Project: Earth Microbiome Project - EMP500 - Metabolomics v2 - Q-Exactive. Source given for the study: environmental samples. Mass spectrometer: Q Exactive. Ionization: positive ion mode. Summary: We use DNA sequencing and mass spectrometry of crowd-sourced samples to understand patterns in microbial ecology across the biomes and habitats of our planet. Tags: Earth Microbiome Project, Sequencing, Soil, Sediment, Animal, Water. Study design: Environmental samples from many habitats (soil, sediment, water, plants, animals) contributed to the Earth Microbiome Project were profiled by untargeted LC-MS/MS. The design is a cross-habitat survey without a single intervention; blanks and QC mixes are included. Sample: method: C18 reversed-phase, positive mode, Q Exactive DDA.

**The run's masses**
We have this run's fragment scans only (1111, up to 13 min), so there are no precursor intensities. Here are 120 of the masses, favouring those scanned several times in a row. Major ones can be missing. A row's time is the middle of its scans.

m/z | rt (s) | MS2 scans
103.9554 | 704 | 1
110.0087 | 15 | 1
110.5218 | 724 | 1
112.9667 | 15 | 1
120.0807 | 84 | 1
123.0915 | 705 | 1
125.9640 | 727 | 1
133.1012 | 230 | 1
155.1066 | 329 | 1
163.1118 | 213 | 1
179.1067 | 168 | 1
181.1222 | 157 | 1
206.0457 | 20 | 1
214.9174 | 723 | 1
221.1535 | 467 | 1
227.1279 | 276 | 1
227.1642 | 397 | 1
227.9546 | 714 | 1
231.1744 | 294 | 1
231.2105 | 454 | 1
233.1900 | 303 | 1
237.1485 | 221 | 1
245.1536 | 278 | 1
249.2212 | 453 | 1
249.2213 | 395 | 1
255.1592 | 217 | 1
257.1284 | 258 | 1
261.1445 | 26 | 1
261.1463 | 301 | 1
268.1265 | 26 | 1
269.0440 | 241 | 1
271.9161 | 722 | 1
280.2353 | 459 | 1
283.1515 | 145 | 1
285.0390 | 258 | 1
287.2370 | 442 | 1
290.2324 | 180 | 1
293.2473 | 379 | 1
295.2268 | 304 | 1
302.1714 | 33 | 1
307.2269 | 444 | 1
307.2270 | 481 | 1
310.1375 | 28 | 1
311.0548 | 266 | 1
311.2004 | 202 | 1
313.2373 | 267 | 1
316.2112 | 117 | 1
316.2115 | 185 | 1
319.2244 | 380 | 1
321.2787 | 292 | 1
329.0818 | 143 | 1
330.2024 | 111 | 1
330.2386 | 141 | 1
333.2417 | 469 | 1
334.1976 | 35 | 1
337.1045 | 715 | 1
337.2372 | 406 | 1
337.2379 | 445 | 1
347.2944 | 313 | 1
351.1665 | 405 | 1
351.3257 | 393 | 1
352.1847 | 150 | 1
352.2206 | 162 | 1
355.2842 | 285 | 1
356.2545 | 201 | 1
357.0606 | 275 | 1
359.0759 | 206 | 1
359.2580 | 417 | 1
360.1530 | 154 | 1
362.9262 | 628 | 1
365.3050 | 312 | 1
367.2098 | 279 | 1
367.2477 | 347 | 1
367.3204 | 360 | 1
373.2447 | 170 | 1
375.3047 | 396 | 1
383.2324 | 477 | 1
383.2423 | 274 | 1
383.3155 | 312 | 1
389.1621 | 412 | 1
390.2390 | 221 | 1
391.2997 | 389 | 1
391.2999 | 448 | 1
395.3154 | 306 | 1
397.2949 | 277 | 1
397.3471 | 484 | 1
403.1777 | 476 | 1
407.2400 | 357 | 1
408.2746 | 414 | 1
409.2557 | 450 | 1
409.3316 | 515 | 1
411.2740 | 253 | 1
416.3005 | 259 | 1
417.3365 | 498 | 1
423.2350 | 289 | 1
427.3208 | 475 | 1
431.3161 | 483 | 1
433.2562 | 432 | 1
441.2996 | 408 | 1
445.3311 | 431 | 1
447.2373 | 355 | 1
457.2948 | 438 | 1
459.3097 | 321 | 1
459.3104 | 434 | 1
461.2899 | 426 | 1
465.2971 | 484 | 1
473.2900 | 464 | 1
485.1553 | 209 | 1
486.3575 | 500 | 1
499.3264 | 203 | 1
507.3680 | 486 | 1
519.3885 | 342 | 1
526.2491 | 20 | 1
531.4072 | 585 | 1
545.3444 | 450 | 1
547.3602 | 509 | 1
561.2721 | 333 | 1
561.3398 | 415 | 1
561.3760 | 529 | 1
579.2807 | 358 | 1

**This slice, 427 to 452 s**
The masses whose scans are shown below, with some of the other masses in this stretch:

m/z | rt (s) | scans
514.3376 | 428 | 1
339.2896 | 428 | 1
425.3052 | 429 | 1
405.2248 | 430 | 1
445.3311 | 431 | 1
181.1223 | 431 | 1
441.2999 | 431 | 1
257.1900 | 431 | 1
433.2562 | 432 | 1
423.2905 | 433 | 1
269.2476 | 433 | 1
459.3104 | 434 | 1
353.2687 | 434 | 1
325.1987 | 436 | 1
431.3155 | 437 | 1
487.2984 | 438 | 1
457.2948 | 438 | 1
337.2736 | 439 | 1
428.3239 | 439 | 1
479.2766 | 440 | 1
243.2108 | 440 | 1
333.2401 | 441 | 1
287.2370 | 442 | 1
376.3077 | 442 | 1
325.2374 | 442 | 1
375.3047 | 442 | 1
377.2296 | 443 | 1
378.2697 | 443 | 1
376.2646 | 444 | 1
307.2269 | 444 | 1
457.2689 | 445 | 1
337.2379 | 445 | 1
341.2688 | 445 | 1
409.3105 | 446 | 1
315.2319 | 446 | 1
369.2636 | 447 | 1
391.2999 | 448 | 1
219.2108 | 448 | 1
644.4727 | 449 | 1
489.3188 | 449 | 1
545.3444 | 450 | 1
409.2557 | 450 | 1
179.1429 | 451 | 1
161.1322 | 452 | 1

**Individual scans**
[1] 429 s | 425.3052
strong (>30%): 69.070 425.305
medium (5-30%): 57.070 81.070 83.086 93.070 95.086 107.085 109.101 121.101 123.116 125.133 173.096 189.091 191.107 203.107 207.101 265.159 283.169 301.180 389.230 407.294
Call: Ion formula C28H41O3+; adduct and structure open. (p = 1.00).
Peak formulas, by exact mass: 425.305 = C28H41O3+ precursor; 407.294 = C28H39O2+ loss of H2O; 301.180 = C19H25O3+ loss of C9H16; 283.169 = C19H23O2+ loss of C9H18O; 265.159 = C19H21O+ loss of C9H20O2; 207.101 = C12H15O3+; 203.107 = C13H15O2+; 191.107 = C12H15O2+; 189.091 = C12H13O2+; 173.096 = C12H13O+; 125.133 = C9H17+; 123.116 = C9H15+; 109.101 = C8H13+; 107.085 = C8H11+; 95.086 = C7H11+; 93.070 = C7H9+; 83.086 = C6H11+; 81.070 = C6H9+; 69.070 = C5H9+; 57.070 = C4H9+

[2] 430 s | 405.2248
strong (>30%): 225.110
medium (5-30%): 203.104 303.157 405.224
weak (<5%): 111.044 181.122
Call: C21H34NaO6+; most likely C21H34O6 as [M+Na]+. No structure assigned. (p = 0.98).
Peak formulas, by exact mass: 405.224 = C21H34NaO6+ precursor; 303.157 = C16H24NaO4+ loss of C5H10O2; 225.110 = C10H18NaO4+ loss of C11H16O2; 203.104 = C11H16NaO2+

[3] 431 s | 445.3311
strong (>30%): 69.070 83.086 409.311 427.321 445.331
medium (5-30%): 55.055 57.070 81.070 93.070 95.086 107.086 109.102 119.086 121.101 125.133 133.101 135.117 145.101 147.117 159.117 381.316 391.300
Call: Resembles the [M+H-H2O]+ spectrum of cholestan-6-oxo-3,5-diol (LMST01010126) (CC(C)CCCC(C)C1CCC2C3CC(=O)C4(O)CC(O)CCC4(C)C3CCC12C, m/z 401.3414); the precursor differs by +CO2. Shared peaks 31, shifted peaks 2. That gives C28H45O4+. The formula is firmer than the structure.
Peak formulas, by exact mass: 445.331 = C28H45O4+ precursor; 427.321 = C28H43O3+ loss of H2O; 409.311 = C28H41O2+ loss of 2 H2O; 159.117 = C12H15+; 119.086 = C9H11+; 109.102 = C8H13+; 107.086 = C8H11+; 95.086 = C7H11+; 93.070 = C7H9+; 83.086 = C6H11+; 81.070 = C6H9+; 69.070 = C5H9+; 57.070 = C4H9+; 55.055 = C4H7+

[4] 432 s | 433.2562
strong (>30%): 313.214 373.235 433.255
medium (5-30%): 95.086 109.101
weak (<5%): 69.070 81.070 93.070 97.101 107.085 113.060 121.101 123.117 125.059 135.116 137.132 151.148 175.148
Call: C23H38NaO6+; most likely C23H38O6 as [M+Na]+. No structure assigned. (p = 0.99).
Peak formulas, by exact mass: 433.255 = C23H38NaO6+ precursor; 373.235 = C21H34NaO4+ loss of C2H4O2; 313.214 = C19H30NaO2+ loss of C4H8O4; 123.117 = C9H15+; 109.101 = C8H13+; 107.085 = C8H11+; 95.086 = C7H11+; 93.070 = C7H9+; 81.070 = C6H9+; 69.070 = C5H9+

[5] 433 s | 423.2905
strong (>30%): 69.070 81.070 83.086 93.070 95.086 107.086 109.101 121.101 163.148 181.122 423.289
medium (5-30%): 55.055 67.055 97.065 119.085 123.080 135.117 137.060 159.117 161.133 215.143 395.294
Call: Level 3: related to the [M+H-H2O]+ ion of enoxolone, CC1(C(=O)O)CCC2(C)CCC3(C)C(=CC(=O)C4C5(C)CCC(O)C(C)(C)C5CCC43C)C2C1, with -C2H6 (-30.0470 Da). (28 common, 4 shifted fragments) Ion formula C28H39O3+. The link is tentative.
Peak formulas, by exact mass: 423.289 = C28H39O3+ precursor; 163.148 = C12H19+; 161.133 = C12H17+; 159.117 = C12H15+; 119.085 = C9H11+; 109.101 = C8H13+; 107.086 = C8H11+; 95.086 = C7H11+; 93.070 = C7H9+; 83.086 = C6H11+; 81.070 = C6H9+; 69.070 = C5H9+; 67.055 = C5H7+; 55.055 = C4H7+

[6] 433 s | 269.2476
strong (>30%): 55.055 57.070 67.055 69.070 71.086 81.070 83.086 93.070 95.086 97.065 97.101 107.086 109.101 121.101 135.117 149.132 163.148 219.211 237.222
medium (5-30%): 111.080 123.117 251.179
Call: Ion formula C17H33O2+; adduct and structure open. (p = 1.00). Likely class: Fatty Acyls.
Candidates for C17H34O3 [M+H-H2O]+, with the chance of each: methyl 7-hydroxyhexadecanoate, CCCCCCCCCC(O)CCCCCC(=O)OC 0.07; methyl 10-hydroxyhexadecanoate, CCCCCCC(O)CCCCCCCCC(=O)OC 0.07; methyl 8-hydroxyhexadecanoate, CCCCCCCCC(O)CCCCCCC(=O)OC 0.06; methyl 6-hydroxyhexadecanoate, CCCCCCCCCCC(O)CCCCC(=O)OC 0.05; methyl 9-hydroxyhexadecanoate, CCCCCCCC(O)CCCCCCCC(=O)OC 0.03; none of these 0.72
Peak formulas, by exact mass: 237.222 = C16H29O+ loss of CH4O; 219.211 = C16H27+; 123.117 = C9H15+ loss of C8H18O2; 111.080 = C7H11O+ loss of C10H22O; 109.101 = C8H13+ loss of C9H20O2; 107.086 = C8H11+; 97.101 = C7H13+ loss of C10H20O2; 97.065 = C6H9O+ loss of C11H24O; 95.086 = C7H11+ loss of C10H22O2; 93.070 = C7H9+; 83.086 = C6H11+ loss of C11H22O2; 81.070 = C6H9+ loss of C11H24O2; 71.086 = C5H11+ loss of C12H22O2; 69.070 = C5H9+; 67.055 = C5H7+; 57.070 = C4H9+; 55.055 = C4H7+

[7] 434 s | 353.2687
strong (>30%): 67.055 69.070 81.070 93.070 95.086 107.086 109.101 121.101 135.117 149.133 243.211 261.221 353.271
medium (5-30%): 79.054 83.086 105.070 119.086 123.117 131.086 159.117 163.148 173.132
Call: A weak lead: MG 18:3, C21H36O4, [M+H]+. (p = 0.57).
Peak formulas, by exact mass: 353.271 = C21H37O4+ precursor; 261.221 = C18H29O+ loss of C3H8O3; 243.211 = C18H27+; 173.132 = C13H17+; 163.148 = C12H19+ loss of C9H18O4; 159.117 = C12H15+; 149.133 = C11H17+; 123.117 = C9H15+; 119.086 = C9H11+; 109.101 = C8H13+; 107.086 = C8H11+; 105.070 = C8H9+; 95.086 = C7H11+; 93.070 = C7H9+; 83.086 = C6H11+; 81.070 = C6H9+; 79.054 = C6H7+; 69.070 = C5H9+; 67.055 = C5H7+

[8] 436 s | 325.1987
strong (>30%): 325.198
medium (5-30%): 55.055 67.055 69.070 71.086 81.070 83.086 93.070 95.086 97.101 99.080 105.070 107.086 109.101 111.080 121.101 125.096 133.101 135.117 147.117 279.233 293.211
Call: Best ion formula, uncertain: C16H30NaO5+. This spectrum alone may not be enough to confirm it. (p = 0.64).
Peak formulas, by exact mass: 325.198 = C16H30NaO5+ precursor; 125.096 = C8H13O+; 111.080 = C7H11O+; 109.101 = C8H13+; 107.086 = C8H11+; 105.070 = C8H9+; 99.080 = C6H11O+; 97.101 = C7H13+; 95.086 = C7H11+; 93.070 = C7H9+; 83.086 = C6H11+; 81.070 = C6H9+; 71.086 = C5H11+; 69.070 = C5H9+; 67.055 = C5H7+; 55.055 = C4H7+

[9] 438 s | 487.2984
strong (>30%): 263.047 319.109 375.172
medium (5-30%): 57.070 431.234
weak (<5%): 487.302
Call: Tentatively CC(C)(C)c1cc2c(c(C(C)(C)C)c1)OP(=O)(O)Oc1c(cc(C(C)(C)C)cc1C(C)(C)C)C2 (C29H43O4P, [M+H]+). (p = 0.54). Likely class: Organic phosphoric acids and derivatives.
Candidates for C29H43O4P [M+H]+, with the chance of each: CC(C)(C)c1cc2c(c(C(C)(C)C)c1)OP(=O)(O)Oc1c(cc(C(C)(C)C)cc1C(C)(C)C)C2 0.54; CC(C)(C)c1ccc2c(C(C)(C)C)c1Cc1c(C(C)(C)C)ccc(c1C(C)(C)C)OP(=O)(O)O2 0.04; COP1(=O)Oc2c(cc(C(C)(C)C)cc2C(C)(C)C)-c2cc(C(C)(C)C)cc(C(C)(C)C)c2O1 0.04; CC(C)(C)c1cc2c(c(C(C)(C)C)c1)Cc1c(cc(C(C)(C)C)cc1C(C)(C)C)OP(=O)(O)O2 0.04; none of these 0.34
Peak formulas, by exact mass: 487.302 = C29H44O4P+ precursor; 431.234 = C25H36O4P+ loss of C4H8; 375.172 = C21H28O4P+ loss of C8H16; 319.109 = C17H20O4P+ loss of C12H24; 263.047 = C13H12O4P+; 57.070 = C4H9+

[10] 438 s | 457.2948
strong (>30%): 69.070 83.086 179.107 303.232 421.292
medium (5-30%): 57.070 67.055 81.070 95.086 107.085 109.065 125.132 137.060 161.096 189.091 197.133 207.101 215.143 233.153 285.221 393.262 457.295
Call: Ion formula C28H41O5+; adduct and structure open. This scan alone may not settle the call. (p = 0.97).
Peak formulas, by exact mass: 457.295 = C28H41O5+ precursor; 303.232 = C20H31O2+ loss of C8H10O3; 285.221 = C20H29O+ loss of C8H12O4; 233.153 = C15H21O2+; 215.143 = C15H19O+; 207.101 = C12H15O3+; 197.133 = C15H17+; 189.091 = C12H13O2+; 179.107 = C11H15O2+; 161.096 = C11H13O+; 137.060 = C8H9O2+; 125.132 = C9H17+; 109.065 = C7H9O+; 107.085 = C8H11+; 95.086 = C7H11+; 83.086 = C6H11+; 81.070 = C6H9+; 69.070 = C5H9+; 67.055 = C5H7+; 57.070 = C4H9+

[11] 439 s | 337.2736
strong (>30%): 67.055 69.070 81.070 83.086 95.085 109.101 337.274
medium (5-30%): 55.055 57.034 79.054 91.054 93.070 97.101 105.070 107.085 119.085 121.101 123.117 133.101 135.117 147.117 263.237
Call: Likely the lipid MG 18:2 (C21H38O4, [M+H-H2O]+). (p = 0.70).
Peak formulas, by exact mass: 337.274 = C21H37O3+ precursor; 263.237 = C18H31O+ loss of C3H6O2; 123.117 = C9H15+; 119.085 = C9H11+; 109.101 = C8H13+; 107.085 = C8H11+; 105.070 = C8H9+; 97.101 = C7H13+; 95.085 = C7H11+; 93.070 = C7H9+; 91.054 = C7H7+; 83.086 = C6H11+; 81.070 = C6H9+; 79.054 = C6H7+; 69.070 = C5H9+; 67.055 = C5H7+; 57.034 = C3H5O+; 55.055 = C4H7+

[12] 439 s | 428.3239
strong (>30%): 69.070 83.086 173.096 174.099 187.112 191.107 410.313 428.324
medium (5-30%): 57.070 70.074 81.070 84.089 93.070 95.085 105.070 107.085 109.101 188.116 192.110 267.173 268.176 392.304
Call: Ion formula C28H43O3+; adduct and structure open. (p = 0.97) Likely class: Steroids and steroid derivatives. The selected precursor is its M+1 isotope peak.

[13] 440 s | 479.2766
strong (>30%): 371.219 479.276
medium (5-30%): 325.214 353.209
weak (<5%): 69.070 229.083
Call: Best ion formula, uncertain: C28H40NaO5+. (p = 0.68).
Peak formulas, by exact mass: 479.276 = C28H40NaO5+ precursor; 371.219 = C21H32NaO4+ loss of C7H8O; 353.209 = C21H30NaO3+ loss of C7H10O2; 325.214 = C20H30NaO2+ loss of C8H10O3; 229.083 = C12H14NaO3+

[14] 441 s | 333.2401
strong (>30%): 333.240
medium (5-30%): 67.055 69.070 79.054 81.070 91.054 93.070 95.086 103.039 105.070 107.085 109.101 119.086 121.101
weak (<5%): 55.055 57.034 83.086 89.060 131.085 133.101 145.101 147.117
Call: Ion formula C19H34NaO3+; adduct and structure open. This ion alone may not settle the call. (p = 0.98).
Peak formulas, by exact mass: 333.240 = C19H34NaO3+ precursor; 119.086 = C9H11+; 109.101 = C8H13+; 107.085 = C8H11+; 105.070 = C8H9+; 103.039 = C4H7O3+; 95.086 = C7H11+; 93.070 = C7H9+; 91.054 = C7H7+; 83.086 = C6H11+; 81.070 = C6H9+; 79.054 = C6H7+; 69.070 = C5H9+; 67.055 = C5H7+; 57.034 = C3H5O+; 55.055 = C4H7+

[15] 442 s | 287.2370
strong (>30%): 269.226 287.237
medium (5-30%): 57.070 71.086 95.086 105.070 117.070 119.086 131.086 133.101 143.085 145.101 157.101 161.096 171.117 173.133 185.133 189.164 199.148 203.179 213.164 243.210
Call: Ion formula C20H31O+; adduct and structure open. (p = 1.00).
Peak formulas, by exact mass: 287.237 = C20H31O+ precursor; 269.226 = C20H29+ loss of H2O; 243.210 = C18H27+ loss of C2H4O; 213.164 = C16H21+ loss of C4H10O; 203.179 = C15H23+ loss of C5H8O; 199.148 = C15H19+ loss of C5H12O; 189.164 = C14H21+ loss of C6H10O; 185.133 = C14H17+ loss of C6H14O; 173.133 = C13H17+ loss of C7H14O; 171.117 = C13H15+ loss of C7H16O; 161.096 = C11H13O+ loss of C9H18; 157.101 = C12H13+ loss of C8H18O; 143.085 = C11H11+ loss of C9H20O; 119.086 = C9H11+ loss of C11H20O; 117.070 = C9H9+ loss of C11H22O; 105.070 = C8H9+ loss of C12H22O; 95.086 = C7H11+ loss of C13H20O; 71.086 = C5H11+; 57.070 = C4H9+

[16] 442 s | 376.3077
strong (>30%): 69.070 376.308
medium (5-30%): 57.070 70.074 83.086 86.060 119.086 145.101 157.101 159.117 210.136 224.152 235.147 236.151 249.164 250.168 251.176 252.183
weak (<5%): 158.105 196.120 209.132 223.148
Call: Ion formula C28H39+; adduct and structure open. The selected precursor is its M+1 isotope peak.

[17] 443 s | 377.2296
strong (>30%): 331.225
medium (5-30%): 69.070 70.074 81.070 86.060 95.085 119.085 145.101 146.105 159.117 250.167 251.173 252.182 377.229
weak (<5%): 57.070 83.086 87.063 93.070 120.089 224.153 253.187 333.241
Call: C20H34NaO5+; most likely C20H34O5 as [M+Na]+. No structure assigned. (p = 0.76).
Peak formulas, by exact mass: 377.229 = C20H34NaO5+ precursor; 331.225 = C19H32NaO3+ loss of CH2O2; 159.117 = C12H15+; 119.085 = C9H11+; 95.085 = C7H11+; 93.070 = C7H9+; 83.086 = C6H11+; 81.070 = C6H9+; 69.070 = C5H9+

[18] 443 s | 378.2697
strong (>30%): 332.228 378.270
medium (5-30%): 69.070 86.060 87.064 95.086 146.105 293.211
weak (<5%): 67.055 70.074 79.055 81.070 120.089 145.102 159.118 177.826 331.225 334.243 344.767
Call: Precursor loses C2H6O to 332.228. Fragments with one fitting formula: 95.086 C7H11+, 86.060 C4H8NO+, 69.070 C5H9+.

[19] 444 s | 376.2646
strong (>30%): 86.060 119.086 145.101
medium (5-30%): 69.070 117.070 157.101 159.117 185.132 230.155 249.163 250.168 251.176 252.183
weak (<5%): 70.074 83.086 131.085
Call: Best ion formula, uncertain: C26H34NO+. (p = 0.58).
Peak formulas, by exact mass: 249.163 = C19H21+ loss of C7H13NO; 230.155 = C15H20NO+ loss of C11H14; 185.132 = C14H17+ loss of C12H17NO; 159.117 = C12H15+; 157.101 = C12H13+; 119.086 = C9H11+; 117.070 = C9H9+; 86.060 = C4H8NO+; 83.086 = C6H11+; 69.070 = C5H9+

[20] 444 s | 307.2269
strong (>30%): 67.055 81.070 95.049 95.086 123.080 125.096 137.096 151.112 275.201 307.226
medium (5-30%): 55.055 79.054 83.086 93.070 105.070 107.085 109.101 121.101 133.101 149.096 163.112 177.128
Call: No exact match. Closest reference: FA 18:3;O2 ([M+H-H2O]+ 293.2111), shifted by +14.0157 (+CH2). (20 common, 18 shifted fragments) That gives C19H31O3+. Most simply one more CH2 (methylated form or homolog), position undetermined. The link is tentative.
Peak formulas, by exact mass: 307.226 = C19H31O3+ precursor; 275.201 = C18H27O2+ loss of CH4O; 177.128 = C12H17O+ loss of C7H14O2; 163.112 = C11H15O+ loss of C8H16O2; 151.112 = C10H15O+ loss of C9H16O2; 149.096 = C10H13O+ loss of C9H18O2; 137.096 = C9H13O+ loss of C10H18O2; 125.096 = C8H13O+ loss of C11H18O2; 123.080 = C8H11O+ loss of C11H20O2; 109.101 = C8H13+ loss of C11H18O3; 107.085 = C8H11+; 105.070 = C8H9+; 95.086 = C7H11+; 95.049 = C6H7O+; 93.070 = C7H9+; 83.086 = C6H11+; 81.070 = C6H9+; 79.054 = C6H7+; 67.055 = C5H7+; 55.055 = C4H7+

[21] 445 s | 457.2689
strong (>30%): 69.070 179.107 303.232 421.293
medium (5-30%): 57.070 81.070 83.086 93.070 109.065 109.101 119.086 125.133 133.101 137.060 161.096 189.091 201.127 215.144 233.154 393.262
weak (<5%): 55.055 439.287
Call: Precursor loses HCl to 421.293. Fragments with one fitting formula: 125.133 C9H17+, 119.086 C9H11+, 109.101 C8H13+, 109.065 C7H9O+, 93.070 C7H9+, 83.086 C6H11+, 81.070 C6H9+, 69.070 C5H9+, 57.070 C4H9+.

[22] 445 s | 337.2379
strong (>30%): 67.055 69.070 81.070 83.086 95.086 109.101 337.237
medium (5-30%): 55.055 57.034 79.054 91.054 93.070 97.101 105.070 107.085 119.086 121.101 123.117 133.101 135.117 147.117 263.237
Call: Ion formula C20H33O4+; adduct and structure open. This scan alone may not settle the call. (p = 0.92).
Peak formulas, by exact mass: 337.237 = C20H33O4+ precursor; 263.237 = C18H31O+ loss of C2H2O3; 123.117 = C9H15+; 119.086 = C9H11+; 109.101 = C8H13+; 107.085 = C8H11+; 105.070 = C8H9+; 97.101 = C7H13+; 95.086 = C7H11+; 93.070 = C7H9+; 91.054 = C7H7+; 83.086 = C6H11+; 81.070 = C6H9+; 79.054 = C6H7+; 69.070 = C5H9+; 67.055 = C5H7+; 57.034 = C3H5O+; 55.055 = C4H7+

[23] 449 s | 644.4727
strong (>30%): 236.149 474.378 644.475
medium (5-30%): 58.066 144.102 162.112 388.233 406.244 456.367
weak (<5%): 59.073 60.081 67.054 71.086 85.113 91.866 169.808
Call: Best ion formula, uncertain: C35H66NO9+.
Peak formulas, by exact mass: 644.475 = C35H66NO9+ precursor; 474.378 = C26H52NO6+ loss of C9H14O3; 456.367 = C26H50NO5+ loss of C9H16O4; 406.244 = C19H36NO8+; 388.233 = C19H34NO7+; 236.149 = C10H22NO5+; 162.112 = C7H16NO3+; 144.102 = C7H14NO2+; 71.086 = C5H11+; 58.066 = C3H8N+

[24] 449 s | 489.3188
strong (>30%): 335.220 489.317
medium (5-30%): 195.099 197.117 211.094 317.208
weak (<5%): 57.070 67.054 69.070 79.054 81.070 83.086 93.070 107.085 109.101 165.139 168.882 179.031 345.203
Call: Best ion formula, uncertain: C27H46NaO6+. (p = 0.51).
Peak formulas, by exact mass: 489.317 = C27H46NaO6+ precursor; 345.203 = C19H30NaO4+ loss of C8H16O2; 335.220 = C18H32NaO4+ loss of C9H14O2; 317.208 = C18H30NaO3+ loss of C9H16O3; 211.094 = C9H16NaO4+; 197.117 = C11H17O3+; 195.099 = C9H16NaO3+; 179.031 = C7H8NaO4+; 109.101 = C8H13+; 107.085 = C8H11+; 93.070 = C7H9+; 83.086 = C6H11+; 81.070 = C6H9+; 79.054 = C6H7+; 69.070 = C5H9+; 67.054 = C5H7+; 57.070 = C4H9+

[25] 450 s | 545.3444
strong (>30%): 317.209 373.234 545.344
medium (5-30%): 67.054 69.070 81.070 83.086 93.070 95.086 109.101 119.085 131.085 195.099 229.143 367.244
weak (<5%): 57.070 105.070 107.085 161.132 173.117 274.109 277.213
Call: Best ion formula, uncertain: C30H50NaO7+.
Peak formulas, by exact mass: 545.344 = C30H50NaO7+ precursor; 373.234 = C21H34NaO4+ loss of C9H16O3; 367.244 = C19H36NaO5+ loss of C11H14O2; 317.209 = C18H30NaO3+; 229.143 = C12H21O4+; 195.099 = C9H16NaO3+; 173.117 = C9H17O3+; 161.132 = C12H17+; 119.085 = C9H11+; 109.101 = C8H13+; 107.085 = C8H11+; 105.070 = C8H9+; 95.086 = C7H11+; 93.070 = C7H9+; 83.086 = C6H11+; 81.070 = C6H9+; 69.070 = C5H9+; 67.054 = C5H7+; 57.070 = C4H9+

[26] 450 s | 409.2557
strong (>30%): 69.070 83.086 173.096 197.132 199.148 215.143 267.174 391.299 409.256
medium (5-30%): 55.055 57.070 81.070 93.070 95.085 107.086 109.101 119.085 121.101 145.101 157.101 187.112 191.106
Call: Best ion formula, uncertain: C21H38NaO6+. This ion alone may not settle the call. (p = 0.52).
Peak formulas, by exact mass: 409.256 = C21H38NaO6+ precursor; 267.174 = C19H23O+; 215.143 = C15H19O+; 199.148 = C15H19+; 197.132 = C15H17+; 191.106 = C12H15O2+; 187.112 = C13H15O+; 173.096 = C12H13O+; 157.101 = C12H13+; 119.085 = C9H11+; 109.101 = C8H13+; 107.086 = C8H11+; 95.085 = C7H11+; 93.070 = C7H9+; 83.086 = C6H11+; 81.070 = C6H9+; 69.070 = C5H9+; 57.070 = C4H9+; 55.055 = C4H7+

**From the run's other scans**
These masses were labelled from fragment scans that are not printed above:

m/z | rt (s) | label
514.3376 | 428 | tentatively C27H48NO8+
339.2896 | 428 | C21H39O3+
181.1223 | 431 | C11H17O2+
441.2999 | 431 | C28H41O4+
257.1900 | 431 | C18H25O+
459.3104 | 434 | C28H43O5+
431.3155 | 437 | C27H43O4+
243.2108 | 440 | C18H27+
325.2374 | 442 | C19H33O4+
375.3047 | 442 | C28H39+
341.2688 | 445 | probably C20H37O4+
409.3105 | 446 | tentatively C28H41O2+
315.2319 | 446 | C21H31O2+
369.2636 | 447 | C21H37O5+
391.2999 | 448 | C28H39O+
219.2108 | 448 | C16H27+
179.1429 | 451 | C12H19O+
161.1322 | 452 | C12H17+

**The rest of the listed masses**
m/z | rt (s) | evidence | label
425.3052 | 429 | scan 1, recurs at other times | C28H41O3+ (perhaps background, or a peak's tail)
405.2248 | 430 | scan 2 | probably C21H34O6 [M+Na]+
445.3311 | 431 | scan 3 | C28H45O4+
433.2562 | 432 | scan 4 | probably C23H38O6 [M+Na]+
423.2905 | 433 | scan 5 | C28H39O3+
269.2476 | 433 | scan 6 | C17H33O2+
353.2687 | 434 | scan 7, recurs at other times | tentatively MG 18:3, C21H36O4 [M+H]+ (perhaps background, or a peak's tail)
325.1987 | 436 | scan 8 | tentatively C16H30NaO5+
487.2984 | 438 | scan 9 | tentatively CC(C)(C)c1cc2c(c(C(C)(C)C)c1)OP(=O)(O)Oc1c(cc(C(C)(C)C)cc1C(C)(C)C)C2, C29H43O4P [M+H]+, usually a lab contaminant
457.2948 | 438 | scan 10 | probably C28H41O5+
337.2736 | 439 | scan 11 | likely MG 18:2, C21H38O4 [M+H-H2O]+
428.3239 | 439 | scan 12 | perhaps an isotope peak of C28H43O3+
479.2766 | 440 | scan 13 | tentatively C28H40NaO5+
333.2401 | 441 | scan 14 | probably C19H34NaO3+
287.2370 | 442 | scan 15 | C20H31O+
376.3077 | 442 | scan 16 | perhaps an isotope peak of C28H39+
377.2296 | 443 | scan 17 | probably C20H34O5 [M+Na]+
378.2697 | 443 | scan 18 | unassigned
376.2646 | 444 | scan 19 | tentatively C26H34NO+
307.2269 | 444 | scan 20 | C19H31O3+
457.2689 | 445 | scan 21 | unassigned
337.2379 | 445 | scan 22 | probably C20H33O4+
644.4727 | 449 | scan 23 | tentatively C35H66NO9+
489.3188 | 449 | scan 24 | tentatively C27H46NaO6+
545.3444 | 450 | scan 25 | tentatively C30H50NaO7+
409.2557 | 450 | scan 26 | tentatively C21H38NaO6+